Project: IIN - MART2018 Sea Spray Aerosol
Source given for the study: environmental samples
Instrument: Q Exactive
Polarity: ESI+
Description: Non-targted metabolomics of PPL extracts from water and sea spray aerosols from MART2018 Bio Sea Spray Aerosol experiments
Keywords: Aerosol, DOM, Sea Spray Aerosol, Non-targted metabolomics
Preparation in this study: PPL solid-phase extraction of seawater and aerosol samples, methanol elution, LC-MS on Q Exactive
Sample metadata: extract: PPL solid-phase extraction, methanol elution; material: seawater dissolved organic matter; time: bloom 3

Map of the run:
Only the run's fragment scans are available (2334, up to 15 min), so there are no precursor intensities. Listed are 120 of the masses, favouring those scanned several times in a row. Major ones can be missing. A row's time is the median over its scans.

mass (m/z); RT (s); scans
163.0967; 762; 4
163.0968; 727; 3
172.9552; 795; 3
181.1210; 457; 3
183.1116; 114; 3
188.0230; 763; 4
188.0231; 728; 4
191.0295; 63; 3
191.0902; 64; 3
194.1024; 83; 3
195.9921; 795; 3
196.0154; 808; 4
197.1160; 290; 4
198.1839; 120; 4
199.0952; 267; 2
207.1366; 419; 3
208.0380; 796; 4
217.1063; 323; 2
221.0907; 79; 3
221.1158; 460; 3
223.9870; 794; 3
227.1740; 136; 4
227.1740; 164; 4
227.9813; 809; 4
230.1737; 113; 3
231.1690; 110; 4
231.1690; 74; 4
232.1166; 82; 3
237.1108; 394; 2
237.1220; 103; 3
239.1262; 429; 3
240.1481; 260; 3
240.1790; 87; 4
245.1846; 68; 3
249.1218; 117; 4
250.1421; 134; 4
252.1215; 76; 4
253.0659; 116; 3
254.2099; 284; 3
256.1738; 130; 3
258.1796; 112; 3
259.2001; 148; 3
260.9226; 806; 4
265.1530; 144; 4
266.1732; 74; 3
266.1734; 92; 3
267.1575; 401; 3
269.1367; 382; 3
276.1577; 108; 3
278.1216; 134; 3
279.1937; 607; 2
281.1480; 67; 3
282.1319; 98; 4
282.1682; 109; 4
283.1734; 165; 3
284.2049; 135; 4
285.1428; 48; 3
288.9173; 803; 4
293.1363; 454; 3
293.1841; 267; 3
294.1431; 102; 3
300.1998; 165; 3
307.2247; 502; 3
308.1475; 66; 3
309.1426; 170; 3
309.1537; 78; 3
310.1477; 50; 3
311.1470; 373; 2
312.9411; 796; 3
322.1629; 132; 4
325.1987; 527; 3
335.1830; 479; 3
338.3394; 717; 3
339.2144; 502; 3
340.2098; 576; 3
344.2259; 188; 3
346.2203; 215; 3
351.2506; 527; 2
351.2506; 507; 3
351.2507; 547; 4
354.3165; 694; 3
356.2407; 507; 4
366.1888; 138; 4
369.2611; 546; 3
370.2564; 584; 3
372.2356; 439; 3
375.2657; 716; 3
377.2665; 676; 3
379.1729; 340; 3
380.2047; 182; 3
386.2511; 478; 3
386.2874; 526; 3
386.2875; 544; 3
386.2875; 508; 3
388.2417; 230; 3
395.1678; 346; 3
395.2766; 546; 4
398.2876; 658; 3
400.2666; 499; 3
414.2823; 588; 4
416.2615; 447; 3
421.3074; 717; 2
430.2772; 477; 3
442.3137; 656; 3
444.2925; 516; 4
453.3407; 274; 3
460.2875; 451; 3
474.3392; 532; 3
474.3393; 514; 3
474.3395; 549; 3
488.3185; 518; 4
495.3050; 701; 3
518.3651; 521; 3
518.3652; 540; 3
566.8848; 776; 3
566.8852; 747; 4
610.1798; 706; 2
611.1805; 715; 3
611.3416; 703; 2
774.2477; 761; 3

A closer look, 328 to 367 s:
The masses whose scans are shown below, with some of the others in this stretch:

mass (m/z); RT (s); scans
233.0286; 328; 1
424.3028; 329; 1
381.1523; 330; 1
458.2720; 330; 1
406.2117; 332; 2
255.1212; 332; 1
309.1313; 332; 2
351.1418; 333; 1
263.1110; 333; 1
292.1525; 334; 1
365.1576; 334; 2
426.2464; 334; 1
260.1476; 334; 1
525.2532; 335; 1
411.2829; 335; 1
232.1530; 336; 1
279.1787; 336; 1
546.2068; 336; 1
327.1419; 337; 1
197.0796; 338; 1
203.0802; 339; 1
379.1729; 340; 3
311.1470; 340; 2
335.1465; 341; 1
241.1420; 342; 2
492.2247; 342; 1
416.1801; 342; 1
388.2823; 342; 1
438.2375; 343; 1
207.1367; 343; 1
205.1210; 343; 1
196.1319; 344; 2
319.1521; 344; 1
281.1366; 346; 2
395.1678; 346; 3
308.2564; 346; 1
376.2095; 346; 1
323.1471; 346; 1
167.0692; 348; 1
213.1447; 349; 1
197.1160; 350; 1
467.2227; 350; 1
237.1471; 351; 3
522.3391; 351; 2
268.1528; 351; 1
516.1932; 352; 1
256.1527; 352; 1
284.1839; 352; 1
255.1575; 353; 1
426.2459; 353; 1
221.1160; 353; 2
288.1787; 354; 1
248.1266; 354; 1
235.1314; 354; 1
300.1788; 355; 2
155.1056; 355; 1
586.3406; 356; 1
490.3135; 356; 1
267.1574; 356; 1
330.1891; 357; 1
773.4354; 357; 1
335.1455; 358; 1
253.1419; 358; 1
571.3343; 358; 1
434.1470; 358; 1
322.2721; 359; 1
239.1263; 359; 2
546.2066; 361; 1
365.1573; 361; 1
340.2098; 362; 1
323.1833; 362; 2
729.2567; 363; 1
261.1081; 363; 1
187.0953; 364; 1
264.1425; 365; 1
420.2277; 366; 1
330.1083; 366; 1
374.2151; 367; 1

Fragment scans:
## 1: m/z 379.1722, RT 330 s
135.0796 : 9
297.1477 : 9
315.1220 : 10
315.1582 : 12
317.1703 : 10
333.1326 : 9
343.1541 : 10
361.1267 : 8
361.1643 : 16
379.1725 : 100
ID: Likely formula C20H26O7 ([M+H]+, ion C20H27O7+).
Annotated peaks:
- 135.0796: C9H11O+
- 379.1725: precursor

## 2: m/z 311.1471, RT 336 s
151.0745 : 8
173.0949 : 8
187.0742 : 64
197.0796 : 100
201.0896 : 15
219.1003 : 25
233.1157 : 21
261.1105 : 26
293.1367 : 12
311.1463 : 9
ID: [M+H]+ of C16H22O6; a weak lead is COC1=C(OC)C(=O)C(CCC(C)CCC(=O)O)=C(C)C1=O or something close to it.
Annotated peaks:
- 151.0745: C9H11O2+ loss of C7H12O4
- 173.0949: C12H13O+ loss of C4H10O5
- 197.0796: C10H13O4+ loss of C6H10O2
- 201.0896: C13H13O2+
- 219.1003: C13H15O3+ loss of C3H8O3
- 233.1157: C14H17O3+ loss of C2H6O3
- 261.1105: C15H17O4+
- 293.1367: C16H21O5+ loss of H2O
- 311.1463: precursor
Structure candidates for C16H22O6 [M+H]+, most likely first:
- 21% COC1=C(OC)C(=O)C(CCC(C)CCC(=O)O)=C(C)C1=O
- 79% something else

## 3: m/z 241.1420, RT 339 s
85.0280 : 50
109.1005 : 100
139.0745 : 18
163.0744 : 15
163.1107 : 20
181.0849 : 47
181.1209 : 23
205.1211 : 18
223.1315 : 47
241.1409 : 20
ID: Likely formula C13H20O4 ([M+H]+, ion C13H21O4+).
Annotated peaks:
- 85.0280: C4H5O2+ loss of C9H16O2
- 109.1005: C8H13+ loss of C5H8O4
- 139.0745: C8H11O2+ loss of C5H10O2
- 163.0744: C10H11O2+
- 163.1107: C11H15O+ loss of C2H6O3
- 181.0849: C10H13O3+ loss of C3H8O
- 181.1209: C11H17O2+ loss of C2H4O2
- 205.1211: C13H17O2+ loss of 2 H2O
- 223.1315: C13H19O3+ loss of H2O
- 241.1409: precursor

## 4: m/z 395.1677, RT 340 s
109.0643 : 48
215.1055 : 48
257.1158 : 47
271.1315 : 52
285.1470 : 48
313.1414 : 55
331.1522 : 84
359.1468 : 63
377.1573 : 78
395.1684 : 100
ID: Likely formula C20H26O8 ([M+H]+, ion C20H27O8+).
Annotated peaks:
- 109.0643: C7H9O+
- 215.1055: C14H15O2+ loss of C6H12O6
- 257.1158: C16H17O3+ loss of C4H10O5
- 271.1315: C17H19O3+ loss of C3H8O5
- 285.1470: C18H21O3+ loss of C2H6O5
- 313.1414: C19H21O4+
- 331.1522: C19H23O5+ loss of CH2O2 + H2O
- 359.1468: C20H23O6+ loss of 2 H2O
- 377.1573: C20H25O7+ loss of H2O
- 395.1684: precursor

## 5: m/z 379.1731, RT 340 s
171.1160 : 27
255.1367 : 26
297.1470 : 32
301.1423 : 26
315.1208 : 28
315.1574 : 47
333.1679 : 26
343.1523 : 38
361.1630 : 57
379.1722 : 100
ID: Likely formula C20H26O7 ([M+H]+, ion C20H27O7+).
Annotated peaks:
- 171.1160: C13H15+
- 255.1367: C17H19O2+ loss of C3H8O5
- 297.1470: C19H21O3+
- 301.1423: C18H21O4+ loss of C2H6O3
- 315.1208: C18H19O5+
- 315.1574: C19H23O4+ loss of CH2O2 + H2O
- 333.1679: C19H25O5+ loss of CH2O2
- 343.1523: C20H23O5+ loss of 2 H2O
- 361.1630: C20H25O6+ loss of H2O
- 379.1722: precursor

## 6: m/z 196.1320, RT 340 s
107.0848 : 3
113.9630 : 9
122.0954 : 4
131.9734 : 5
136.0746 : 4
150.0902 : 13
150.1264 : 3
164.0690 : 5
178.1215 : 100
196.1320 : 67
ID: Ion formula C11H18NO2+; adduct and structure open.
Annotated peaks:
- 150.0902: C9H12NO+ loss of C2H6O
- 178.1215: C11H16NO+ loss of H2O
- 196.1320: precursor

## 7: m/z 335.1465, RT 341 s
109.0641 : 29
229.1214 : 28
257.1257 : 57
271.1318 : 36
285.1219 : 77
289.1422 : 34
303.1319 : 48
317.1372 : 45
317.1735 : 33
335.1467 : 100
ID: Likely formula C18H22O6 ([M+H]+, ion C18H23O6+).
Annotated peaks:
- 109.0641: C7H9O+
- 229.1214: C15H17O2+ loss of C3H6O4
- 271.1318: C17H19O3+ loss of CH2O2 + H2O
- 289.1422: C17H21O4+ loss of CH2O2
- 317.1372: C18H21O5+ loss of H2O
- 335.1467: precursor

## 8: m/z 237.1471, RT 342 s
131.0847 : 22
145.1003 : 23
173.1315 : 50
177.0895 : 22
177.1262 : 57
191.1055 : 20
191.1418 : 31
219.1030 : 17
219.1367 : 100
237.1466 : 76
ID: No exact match. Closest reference: parthenolide, C=C1C(=O)OC2C1CCC(C)=CCCC1(C)OC21 ([M+H]+ 249.1485), shifted by -12.0000 (-C). Ion C14H21O3+, neutral C14H20O3. The link is tentative.
Annotated peaks:
- 131.0847: C10H11+ loss of C4H10O3
- 145.1003: C11H13+ loss of C3H8O3
- 173.1315: C13H17+ loss of CH2O2 + H2O
- 177.0895: C11H13O2+ loss of C3H8O
- 177.1262: C12H17O+ loss of C2H4O2
- 191.1055: C12H15O2+ loss of C2H6O
- 191.1418: C13H19O+ loss of CH2O2
- 219.1367: C14H19O2+ loss of H2O
- 237.1466: precursor

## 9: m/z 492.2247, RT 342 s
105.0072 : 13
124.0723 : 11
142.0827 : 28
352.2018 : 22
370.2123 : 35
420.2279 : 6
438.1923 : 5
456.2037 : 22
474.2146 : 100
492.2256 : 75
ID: Losses from the precursor: H2O to 474.2146, 2 H2O to 456.2037. No confident formula. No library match.

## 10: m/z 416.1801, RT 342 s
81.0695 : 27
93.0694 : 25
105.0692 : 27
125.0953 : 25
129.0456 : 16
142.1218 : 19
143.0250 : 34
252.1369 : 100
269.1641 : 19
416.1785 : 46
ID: Fragments with one fitting formula: 142.1218 C8H16NO+, 125.0953 C8H13O+, 105.0692 C8H9+, 93.0694 C7H9+, 81.0695 C6H9+. No confident formula. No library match.

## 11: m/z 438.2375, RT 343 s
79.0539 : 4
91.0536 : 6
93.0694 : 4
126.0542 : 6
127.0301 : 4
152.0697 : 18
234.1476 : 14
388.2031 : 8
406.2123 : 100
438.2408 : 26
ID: Losses from the precursor: CH4O to 406.2123. Fragments with one fitting formula: 152.0697 C8H10NO2+, 126.0542 C6H8NO2+, 91.0536 C7H7+. No confident formula. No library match.

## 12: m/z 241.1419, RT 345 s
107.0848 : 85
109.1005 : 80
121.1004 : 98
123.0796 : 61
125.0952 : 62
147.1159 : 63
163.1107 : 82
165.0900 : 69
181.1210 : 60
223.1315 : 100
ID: Likely formula C13H20O4 ([M+H]+, ion C13H21O4+).
Annotated peaks:
- 107.0848: C8H11+ loss of C5H10O4
- 109.1005: C8H13+ loss of C5H8O4
- 121.1004: C9H13+ loss of C4H8O4
- 123.0796: C8H11O+ loss of C5H10O3
- 125.0952: C8H13O+ loss of C5H8O3
- 147.1159: C11H15+ loss of C2H6O4
- 163.1107: C11H15O+ loss of C2H6O3
- 165.0900: C10H13O2+ loss of C3H8O2
- 181.1210: C11H17O2+ loss of C2H4O2
- 223.1315: C13H19O3+ loss of H2O

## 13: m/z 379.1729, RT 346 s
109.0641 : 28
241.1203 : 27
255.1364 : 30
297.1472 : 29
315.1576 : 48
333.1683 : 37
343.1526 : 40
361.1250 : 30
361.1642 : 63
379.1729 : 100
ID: Likely formula C20H26O7 ([M+H]+, ion C20H27O7+).
Annotated peaks:
- 109.0641: C7H9O+
- 241.1203: C16H17O2+ loss of C4H10O5
- 255.1364: C17H19O2+ loss of C3H8O5
- 297.1472: C19H21O3+
- 315.1576: C19H23O4+ loss of CH2O2 + H2O
- 333.1683: C19H25O5+ loss of CH2O2
- 343.1526: C20H23O5+ loss of 2 H2O
- 379.1729: precursor

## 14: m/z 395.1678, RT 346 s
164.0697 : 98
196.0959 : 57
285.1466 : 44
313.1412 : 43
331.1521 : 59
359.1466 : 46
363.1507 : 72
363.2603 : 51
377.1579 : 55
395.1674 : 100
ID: Likely formula C20H26O8 ([M+H]+, ion C20H27O8+).
Annotated peaks:
- 285.1466: C18H21O3+ loss of C2H6O5
- 313.1412: C19H21O4+
- 331.1521: C19H23O5+ loss of CH2O2 + H2O
- 359.1466: C20H23O6+ loss of 2 H2O
- 377.1579: C20H25O7+ loss of H2O
- 395.1674: precursor

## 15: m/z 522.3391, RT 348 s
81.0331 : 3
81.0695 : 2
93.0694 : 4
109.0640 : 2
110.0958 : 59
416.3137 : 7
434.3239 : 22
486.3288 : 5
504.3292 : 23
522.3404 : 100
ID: Ion formula C29H48NO7+; adduct and structure open.
Annotated peaks:
- 81.0331: C5H5O+
- 81.0695: C6H9+
- 93.0694: C7H9+
- 109.0640: C7H9O+
- 110.0958: C7H12N+
- 416.3137: C26H42NO3+ loss of C3H6O4
- 434.3239: C26H44NO4+ loss of C3H4O3
- 504.3292: C29H46NO6+ loss of H2O
- 522.3404: precursor

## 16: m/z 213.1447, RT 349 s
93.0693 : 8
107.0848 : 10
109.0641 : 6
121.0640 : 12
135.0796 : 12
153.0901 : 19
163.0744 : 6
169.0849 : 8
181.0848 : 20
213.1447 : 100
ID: Fragments with one fitting formula: 153.0901 C9H13O2+. No confident formula. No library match.

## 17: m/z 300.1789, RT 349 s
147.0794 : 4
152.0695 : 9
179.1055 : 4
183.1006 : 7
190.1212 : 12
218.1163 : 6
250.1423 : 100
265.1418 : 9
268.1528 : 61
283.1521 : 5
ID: Ion formula C15H26NO5+; adduct and structure open.
Annotated peaks:
- 147.0794: C10H11O+
- 152.0695: C8H10NO2+ loss of C7H16O3
- 183.1006: C10H15O3+ loss of C5H11NO2
- 190.1212: C12H16NO+
- 218.1163: C13H16NO2+
- 250.1423: C14H20NO3+
- 265.1418: C15H21O4+ loss of H2O + NH3
- 268.1528: C14H22NO4+ loss of CH4O
- 283.1521: C15H23O5+ loss of NH3

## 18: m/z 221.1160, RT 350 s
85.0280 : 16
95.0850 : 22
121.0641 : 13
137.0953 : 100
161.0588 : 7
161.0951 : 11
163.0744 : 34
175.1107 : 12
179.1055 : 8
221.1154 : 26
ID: Ion formula C13H17O3+; adduct and structure open.
Annotated peaks:
- 85.0280: C4H5O2+ loss of C9H12O
- 95.0850: C7H11+ loss of C6H6O3
- 121.0641: C8H9O+ loss of C5H8O2
- 137.0953: C9H13O+ loss of C4H4O2
- 161.0588: C10H9O2+ loss of C3H8O
- 161.0951: C11H13O+ loss of C2H4O2
- 163.0744: C10H11O2+ loss of C3H6O
- 175.1107: C12H15O+ loss of CH2O2
- 179.1055: C11H15O2+ loss of C2H2O
- 221.1154: precursor

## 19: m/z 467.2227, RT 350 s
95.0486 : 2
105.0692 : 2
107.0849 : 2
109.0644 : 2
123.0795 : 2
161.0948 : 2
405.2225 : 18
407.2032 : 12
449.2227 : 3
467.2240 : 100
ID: Losses from the precursor: C2H4O2 to 407.2032. Fragments with one fitting formula: 123.0795 C8H11O+, 109.0644 C7H9O+, 107.0849 C8H11+, 105.0692 C8H9+, 95.0486 C6H7O+. Tentative formulas, best first: C22H36NaO9+, score 0.10. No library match.

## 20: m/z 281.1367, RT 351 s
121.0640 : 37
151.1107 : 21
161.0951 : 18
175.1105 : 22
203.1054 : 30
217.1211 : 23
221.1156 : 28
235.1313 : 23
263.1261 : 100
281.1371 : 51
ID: Ion formula C15H21O5+; adduct and structure open.
Annotated peaks:
- 121.0640: C8H9O+ loss of C7H12O4
- 151.1107: C10H15O+ loss of C5H6O4
- 161.0951: C11H13O+ loss of C4H8O4
- 175.1105: C12H15O+ loss of C3H6O4
- 203.1054: C13H15O2+ loss of C2H6O3
- 217.1211: C14H17O2+ loss of CH2O2 + H2O
- 221.1156: C13H17O3+ loss of C2H4O2
- 235.1313: C14H19O3+ loss of CH2O2
- 263.1261: C15H19O4+ loss of H2O
- 281.1371: precursor

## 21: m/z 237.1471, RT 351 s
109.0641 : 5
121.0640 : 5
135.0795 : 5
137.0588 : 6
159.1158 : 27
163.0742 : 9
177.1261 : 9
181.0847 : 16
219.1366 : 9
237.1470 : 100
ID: Likely formula C14H20O3 ([M+H]+, ion C14H21O3+).
Annotated peaks:
- 109.0641: C7H9O+ loss of C7H12O2
- 121.0640: C8H9O+ loss of C6H12O2
- 135.0795: C9H11O+ loss of C5H10O2
- 137.0588: C8H9O2+ loss of C6H12O
- 159.1158: C12H15+ loss of C2H6O3
- 163.0742: C10H11O2+ loss of C4H10O
- 177.1261: C12H17O+ loss of C2H4O2
- 181.0847: C10H13O3+ loss of C4H8
- 219.1366: C14H19O2+ loss of H2O
- 237.1470: precursor

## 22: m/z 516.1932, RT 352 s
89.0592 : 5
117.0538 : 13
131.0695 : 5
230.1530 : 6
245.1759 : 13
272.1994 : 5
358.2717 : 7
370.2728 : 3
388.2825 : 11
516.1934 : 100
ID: Fragments with one fitting formula: 131.0695 C6H11O3+, 117.0538 C5H9O3+, 89.0592 C4H9O2+. Possible markers: 89.0592 (polyethylene glycol unit). No confident formula. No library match.

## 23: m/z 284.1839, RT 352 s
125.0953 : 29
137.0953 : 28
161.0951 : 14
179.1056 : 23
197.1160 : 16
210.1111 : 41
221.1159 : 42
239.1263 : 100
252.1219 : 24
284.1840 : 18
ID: Best ion formula, uncertain: C15H26NO4+.
Annotated peaks:
- 125.0953: C8H13O+ loss of C7H13NO3
- 137.0953: C9H13O+ loss of C6H13NO3
- 179.1056: C11H15O2+ loss of C4H11NO2
- 197.1160: C11H17O3+ loss of C4H9NO
- 210.1111: C11H16NO3+ loss of C4H10O
- 221.1159: C13H17O3+
- 239.1263: C13H19O4+ loss of C2H7N
- 284.1840: precursor

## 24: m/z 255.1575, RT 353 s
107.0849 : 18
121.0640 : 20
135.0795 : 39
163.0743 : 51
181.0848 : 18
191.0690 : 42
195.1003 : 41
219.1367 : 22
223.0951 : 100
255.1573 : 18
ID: Likely formula C14H22O4 ([M+H]+, ion C14H23O4+).
Annotated peaks:
- 107.0849: C8H11+ loss of C6H12O4
- 121.0640: C8H9O+ loss of C6H14O3
- 135.0795: C9H11O+ loss of C5H12O3
- 181.0848: C10H13O3+ loss of C4H10O
- 195.1003: C11H15O3+ loss of C3H8O
- 219.1367: C14H19O2+ loss of 2 H2O
- 255.1573: precursor

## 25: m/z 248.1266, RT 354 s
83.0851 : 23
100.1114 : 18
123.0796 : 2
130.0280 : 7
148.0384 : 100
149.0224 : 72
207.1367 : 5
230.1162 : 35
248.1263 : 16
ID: [M+H]+ of C14H17NO3, probably 2-(cyclohexylcarbamoyl)benzoic acid, O=C(O)c1ccccc1C(=O)NC1CCCCC1. Likely class: Benzene and substituted derivatives.
Annotated peaks:
- 83.0851: C6H11+ from *C1CCCCC1
- 100.1114: C6H14N+ from *NC1CCCCC1
- 148.0384: C8H6NO2+ loss of C6H12O
- 149.0224: C8H5O3+ from *C(=O)c1ccccc1C(=O)O
- 230.1162: C14H16NO2+ loss of H2O
- 248.1263: precursor
Structure candidates for C14H17NO3 [M+H]+, most likely first:
- 76% 2-(cyclohexylcarbamoyl)benzoic acid, O=C(O)c1ccccc1C(=O)NC1CCCCC1
- 24% something else

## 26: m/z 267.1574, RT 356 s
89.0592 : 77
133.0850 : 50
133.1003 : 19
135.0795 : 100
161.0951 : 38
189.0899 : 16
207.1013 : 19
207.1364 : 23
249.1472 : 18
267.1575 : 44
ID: Ion formula C15H23O4+; adduct and structure open.
Annotated peaks:
- 133.1003: C10H13+ loss of C5H10O4
- 135.0795: C9H11O+ loss of C6H12O3
- 161.0951: C11H13O+ loss of C4H10O3
- 189.0899: C12H13O2+
- 207.1364: C13H19O2+ loss of C2H4O2
- 249.1472: C15H21O3+ loss of H2O
- 267.1575: precursor

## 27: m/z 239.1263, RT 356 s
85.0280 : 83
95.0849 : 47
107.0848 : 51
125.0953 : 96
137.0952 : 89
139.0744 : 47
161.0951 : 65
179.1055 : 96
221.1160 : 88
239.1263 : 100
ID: Likely formula C13H18O4 ([M+H]+, ion C13H19O4+).
Annotated peaks:
- 85.0280: C4H5O2+ loss of C9H14O2
- 95.0849: C7H11+ loss of C6H8O4
- 107.0848: C8H11+ loss of C5H8O4
- 125.0953: C8H13O+ loss of C5H6O3
- 137.0952: C9H13O+ loss of C4H6O3
- 139.0744: C8H11O2+ loss of C5H8O2
- 161.0951: C11H13O+ loss of C2H6O3
- 179.1055: C11H15O2+ loss of C2H4O2
- 221.1160: C13H17O3+ loss of H2O
- 239.1263: precursor

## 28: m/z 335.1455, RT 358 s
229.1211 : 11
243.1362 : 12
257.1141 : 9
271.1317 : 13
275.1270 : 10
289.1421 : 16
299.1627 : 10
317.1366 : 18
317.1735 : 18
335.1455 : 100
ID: Likely formula C18H22O6 ([M+H]+, ion C18H23O6+).
Annotated peaks:
- 229.1211: C15H17O2+ loss of C3H6O4
- 243.1362: C16H19O2+ loss of C2H4O4
- 271.1317: C17H19O3+ loss of CH2O2 + H2O
- 275.1270: C16H19O4+ loss of C2H4O2
- 289.1421: C17H21O4+ loss of CH2O2
- 317.1366: C18H21O5+ loss of H2O
- 335.1455: precursor

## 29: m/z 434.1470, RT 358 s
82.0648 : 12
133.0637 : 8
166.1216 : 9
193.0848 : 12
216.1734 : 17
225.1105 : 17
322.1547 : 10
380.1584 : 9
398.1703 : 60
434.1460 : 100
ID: Losses from the precursor: HCl to 398.1703. Fragments with one fitting formula: 166.1216 C10H16NO+, 82.0648 C5H8N+. No confident formula. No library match.

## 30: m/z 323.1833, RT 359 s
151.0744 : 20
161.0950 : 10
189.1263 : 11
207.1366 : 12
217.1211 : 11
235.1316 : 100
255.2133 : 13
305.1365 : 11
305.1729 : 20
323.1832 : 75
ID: Ion formula C18H27O5+; adduct and structure open.
Annotated peaks:
- 151.0744: C9H11O2+ loss of C9H16O3
- 161.0950: C11H13O+ loss of C7H14O4
- 189.1263: C13H17O+ loss of C5H10O4
- 207.1366: C13H19O2+ loss of C5H8O3
- 217.1211: C14H17O2+ loss of C4H10O3
- 235.1316: C14H19O3+ loss of C4H8O2
- 305.1729: C18H25O4+ loss of H2O
- 323.1832: precursor

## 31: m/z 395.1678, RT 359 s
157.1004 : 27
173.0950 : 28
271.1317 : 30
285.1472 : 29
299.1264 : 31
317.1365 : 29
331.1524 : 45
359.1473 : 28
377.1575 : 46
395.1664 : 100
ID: Likely formula C20H26O8 ([M+H]+, ion C20H27O8+).
Annotated peaks:
- 157.1004: C12H13+
- 173.0950: C12H13O+
- 271.1317: C17H19O3+ loss of C3H8O5
- 285.1472: C18H21O3+ loss of C2H6O5
- 299.1264: C18H19O4+
- 317.1365: C18H21O5+ loss of C2H6O3
- 331.1524: C19H23O5+ loss of CH2O2 + H2O
- 359.1473: C20H23O6+ loss of 2 H2O
- 377.1575: C20H25O7+ loss of H2O
- 395.1664: precursor
Structure candidates for C20H26O8 [M+H]+, most likely first:
- 7% COC1=C(C)C2(O)CC(=O)OC3CC4CC(O)C(O)C(=O)C4(C)C(C1=O)C32C (in silico)
- 4% Glaucarubolone, CC1=CC(=O)C(O)C2(C)C1CC1OC(=O)C(O)C3C(C)C(O)C4(O)OCC13C42
- 4% CC1COC2C(O)C34C5CC(C(C)(C)C)C36CC(=O)OC6OC4(C(=O)O5)C12O
- 3% CC=C1C(=O)OC2(C)CC3OC(=O)C(COC)C34OC12CCC(C)(O)CC4=O
- 82% something else

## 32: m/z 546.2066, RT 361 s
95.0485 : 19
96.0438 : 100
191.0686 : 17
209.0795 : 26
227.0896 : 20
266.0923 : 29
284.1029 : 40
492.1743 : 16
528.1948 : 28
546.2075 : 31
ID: Losses from the precursor: 3 H2O to 492.1743. Fragments with one fitting formula: 96.0438 C5H6NO+, 95.0485 C6H7O+. Tentative formulas, best first: C29H33NNaO8+, score 0.46; C24H37NO11P+, score 0.45. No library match.

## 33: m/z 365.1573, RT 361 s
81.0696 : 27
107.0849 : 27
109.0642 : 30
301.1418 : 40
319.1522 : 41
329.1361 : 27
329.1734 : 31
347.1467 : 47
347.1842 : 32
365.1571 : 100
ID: Likely formula C19H24O7 ([M+H]+, ion C19H25O7+).
Annotated peaks:
- 81.0696: C6H9+
- 107.0849: C8H11+
- 109.0642: C7H9O+
- 301.1418: C18H21O4+ loss of CH2O2 + H2O
- 319.1522: C18H23O5+ loss of CH2O2
- 329.1361: C19H21O5+ loss of 2 H2O
- 347.1467: C19H23O6+ loss of H2O
- 365.1571: precursor

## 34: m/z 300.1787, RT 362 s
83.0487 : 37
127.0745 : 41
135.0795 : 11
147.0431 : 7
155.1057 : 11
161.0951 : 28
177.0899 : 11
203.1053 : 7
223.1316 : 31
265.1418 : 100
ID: Ion formula C15H26NO5+; adduct and structure open.
Annotated peaks:
- 83.0487: C5H7O+
- 127.0745: C7H11O2+ loss of C8H15NO3
- 135.0795: C9H11O+ loss of C6H15NO4
- 147.0431: C9H7O2+
- 155.1057: C9H15O2+ loss of C6H11NO3
- 161.0951: C11H13O+
- 203.1053: C13H15O2+
- 223.1316: C13H19O3+ loss of C2H7NO2
- 265.1418: C15H21O4+ loss of H2O + NH3

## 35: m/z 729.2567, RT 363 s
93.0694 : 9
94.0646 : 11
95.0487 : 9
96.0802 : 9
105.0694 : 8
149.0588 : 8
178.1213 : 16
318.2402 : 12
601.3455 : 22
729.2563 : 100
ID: Fragments with one fitting formula: 105.0694 C8H9+, 96.0802 C6H10N+, 95.0487 C6H7O+, 94.0646 C6H8N+, 93.0694 C7H9+. No confident formula. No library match.

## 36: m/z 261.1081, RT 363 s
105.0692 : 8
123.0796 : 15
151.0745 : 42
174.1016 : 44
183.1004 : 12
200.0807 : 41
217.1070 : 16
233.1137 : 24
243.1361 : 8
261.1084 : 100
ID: Elutes with scan 27, and together they fit one molecule, C13H18O4, as [M+H]+ there and [M+Na]+ here. The ion is then C13H18NaO4+.
Annotated peaks:
- 105.0692: C8H9+ loss of C5H9NaO4
- 123.0796: C8H11O+ loss of C5H7NaO3
- 151.0745: C9H11O2+ loss of C4H7NaO2
- 183.1004: C10H15O3+ loss of C3H3NaO
- 233.1137: C12H18NaO3+ loss of CO
- 261.1084: precursor

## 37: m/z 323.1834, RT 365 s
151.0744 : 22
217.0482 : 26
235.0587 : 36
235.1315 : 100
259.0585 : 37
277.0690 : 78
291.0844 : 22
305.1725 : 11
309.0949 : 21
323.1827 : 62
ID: Best ion formula, uncertain: C18H27O5+. Much of the strong signal is not assigned to this ion.

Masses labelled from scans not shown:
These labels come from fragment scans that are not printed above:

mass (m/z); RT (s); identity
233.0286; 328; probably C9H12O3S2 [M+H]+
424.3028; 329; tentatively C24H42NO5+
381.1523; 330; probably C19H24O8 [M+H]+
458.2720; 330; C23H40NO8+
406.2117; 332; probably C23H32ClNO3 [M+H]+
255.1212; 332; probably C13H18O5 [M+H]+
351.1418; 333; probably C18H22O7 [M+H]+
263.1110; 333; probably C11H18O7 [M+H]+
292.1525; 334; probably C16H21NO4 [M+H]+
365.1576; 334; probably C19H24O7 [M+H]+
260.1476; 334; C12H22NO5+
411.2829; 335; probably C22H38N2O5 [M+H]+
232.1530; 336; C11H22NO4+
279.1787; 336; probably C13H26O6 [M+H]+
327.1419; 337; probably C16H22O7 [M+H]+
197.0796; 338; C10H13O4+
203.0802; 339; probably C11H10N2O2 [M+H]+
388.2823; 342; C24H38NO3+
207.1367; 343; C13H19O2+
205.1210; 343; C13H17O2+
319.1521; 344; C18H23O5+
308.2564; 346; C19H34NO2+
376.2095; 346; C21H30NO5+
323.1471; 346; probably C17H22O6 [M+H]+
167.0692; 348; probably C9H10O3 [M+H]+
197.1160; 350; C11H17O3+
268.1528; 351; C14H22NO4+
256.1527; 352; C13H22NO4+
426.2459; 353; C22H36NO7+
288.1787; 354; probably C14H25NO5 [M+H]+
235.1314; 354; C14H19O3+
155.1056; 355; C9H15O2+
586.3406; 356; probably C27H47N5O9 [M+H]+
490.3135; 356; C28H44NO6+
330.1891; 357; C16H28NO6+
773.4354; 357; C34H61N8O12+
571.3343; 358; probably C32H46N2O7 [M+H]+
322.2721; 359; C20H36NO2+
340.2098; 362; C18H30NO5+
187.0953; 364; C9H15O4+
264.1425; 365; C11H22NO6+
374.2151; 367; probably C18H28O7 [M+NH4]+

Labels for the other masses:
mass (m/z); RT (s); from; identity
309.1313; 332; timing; probably [M+H-H2O]+ of the molecule that gives 327.1419 (C16H22O7)
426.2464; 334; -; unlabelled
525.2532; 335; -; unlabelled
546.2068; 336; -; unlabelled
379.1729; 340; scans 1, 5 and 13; probably C20H26O7 [M+H]+
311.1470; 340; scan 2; tentatively COC1=C(OC)C(=O)C(CCC(C)CCC(=O)O)=C(C)C1=O or an isomer, C16H22O6 [M+H]+
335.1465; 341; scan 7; probably C18H22O6 [M+H]+
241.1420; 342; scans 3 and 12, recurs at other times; probably C13H20O4 [M+H]+ (perhaps background, or a peak's tail)
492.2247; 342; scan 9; unlabelled
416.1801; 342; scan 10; unlabelled
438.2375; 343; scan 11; unlabelled
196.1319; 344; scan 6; C11H18NO2+
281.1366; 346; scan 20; C15H21O5+
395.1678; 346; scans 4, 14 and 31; probably C20H26O8 [M+H]+
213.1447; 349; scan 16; unlabelled
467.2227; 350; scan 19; unlabelled
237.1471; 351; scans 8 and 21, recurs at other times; probably C14H20O3 [M+H]+ (perhaps background, or a peak's tail)
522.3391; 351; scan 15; C29H48NO7+
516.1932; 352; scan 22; unlabelled
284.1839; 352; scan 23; tentatively C15H26NO4+
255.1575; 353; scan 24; probably C14H22O4 [M+H]+
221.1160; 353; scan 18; C13H17O3+
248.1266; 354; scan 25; likely 2-(cyclohexylcarbamoyl)benzoic acid, C14H17NO3 [M+H]+
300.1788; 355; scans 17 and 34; C15H26NO5+
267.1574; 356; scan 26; C15H23O4+
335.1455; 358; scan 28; probably C18H22O6 [M+H]+
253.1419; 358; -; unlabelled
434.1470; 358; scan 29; unlabelled
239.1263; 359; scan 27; probably C13H18O4 [M+H]+
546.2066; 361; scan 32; unlabelled
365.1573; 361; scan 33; probably C19H24O7 [M+H]+
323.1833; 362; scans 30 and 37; C18H27O5+
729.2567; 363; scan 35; unlabelled
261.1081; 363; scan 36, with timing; probably [M+Na]+ of the molecule that gives 239.1263 (C13H18O4)
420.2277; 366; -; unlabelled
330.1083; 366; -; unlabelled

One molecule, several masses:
- At 337 s, 2 masses probably come from one molecule, C16H22O7: 327.1419 [M+H]+ and 309.1313 [M+H-H2O]+.
- At 359 s, 2 masses probably come from one molecule, C13H18O4: 239.1263 [M+H]+ and 261.1081 [M+Na]+.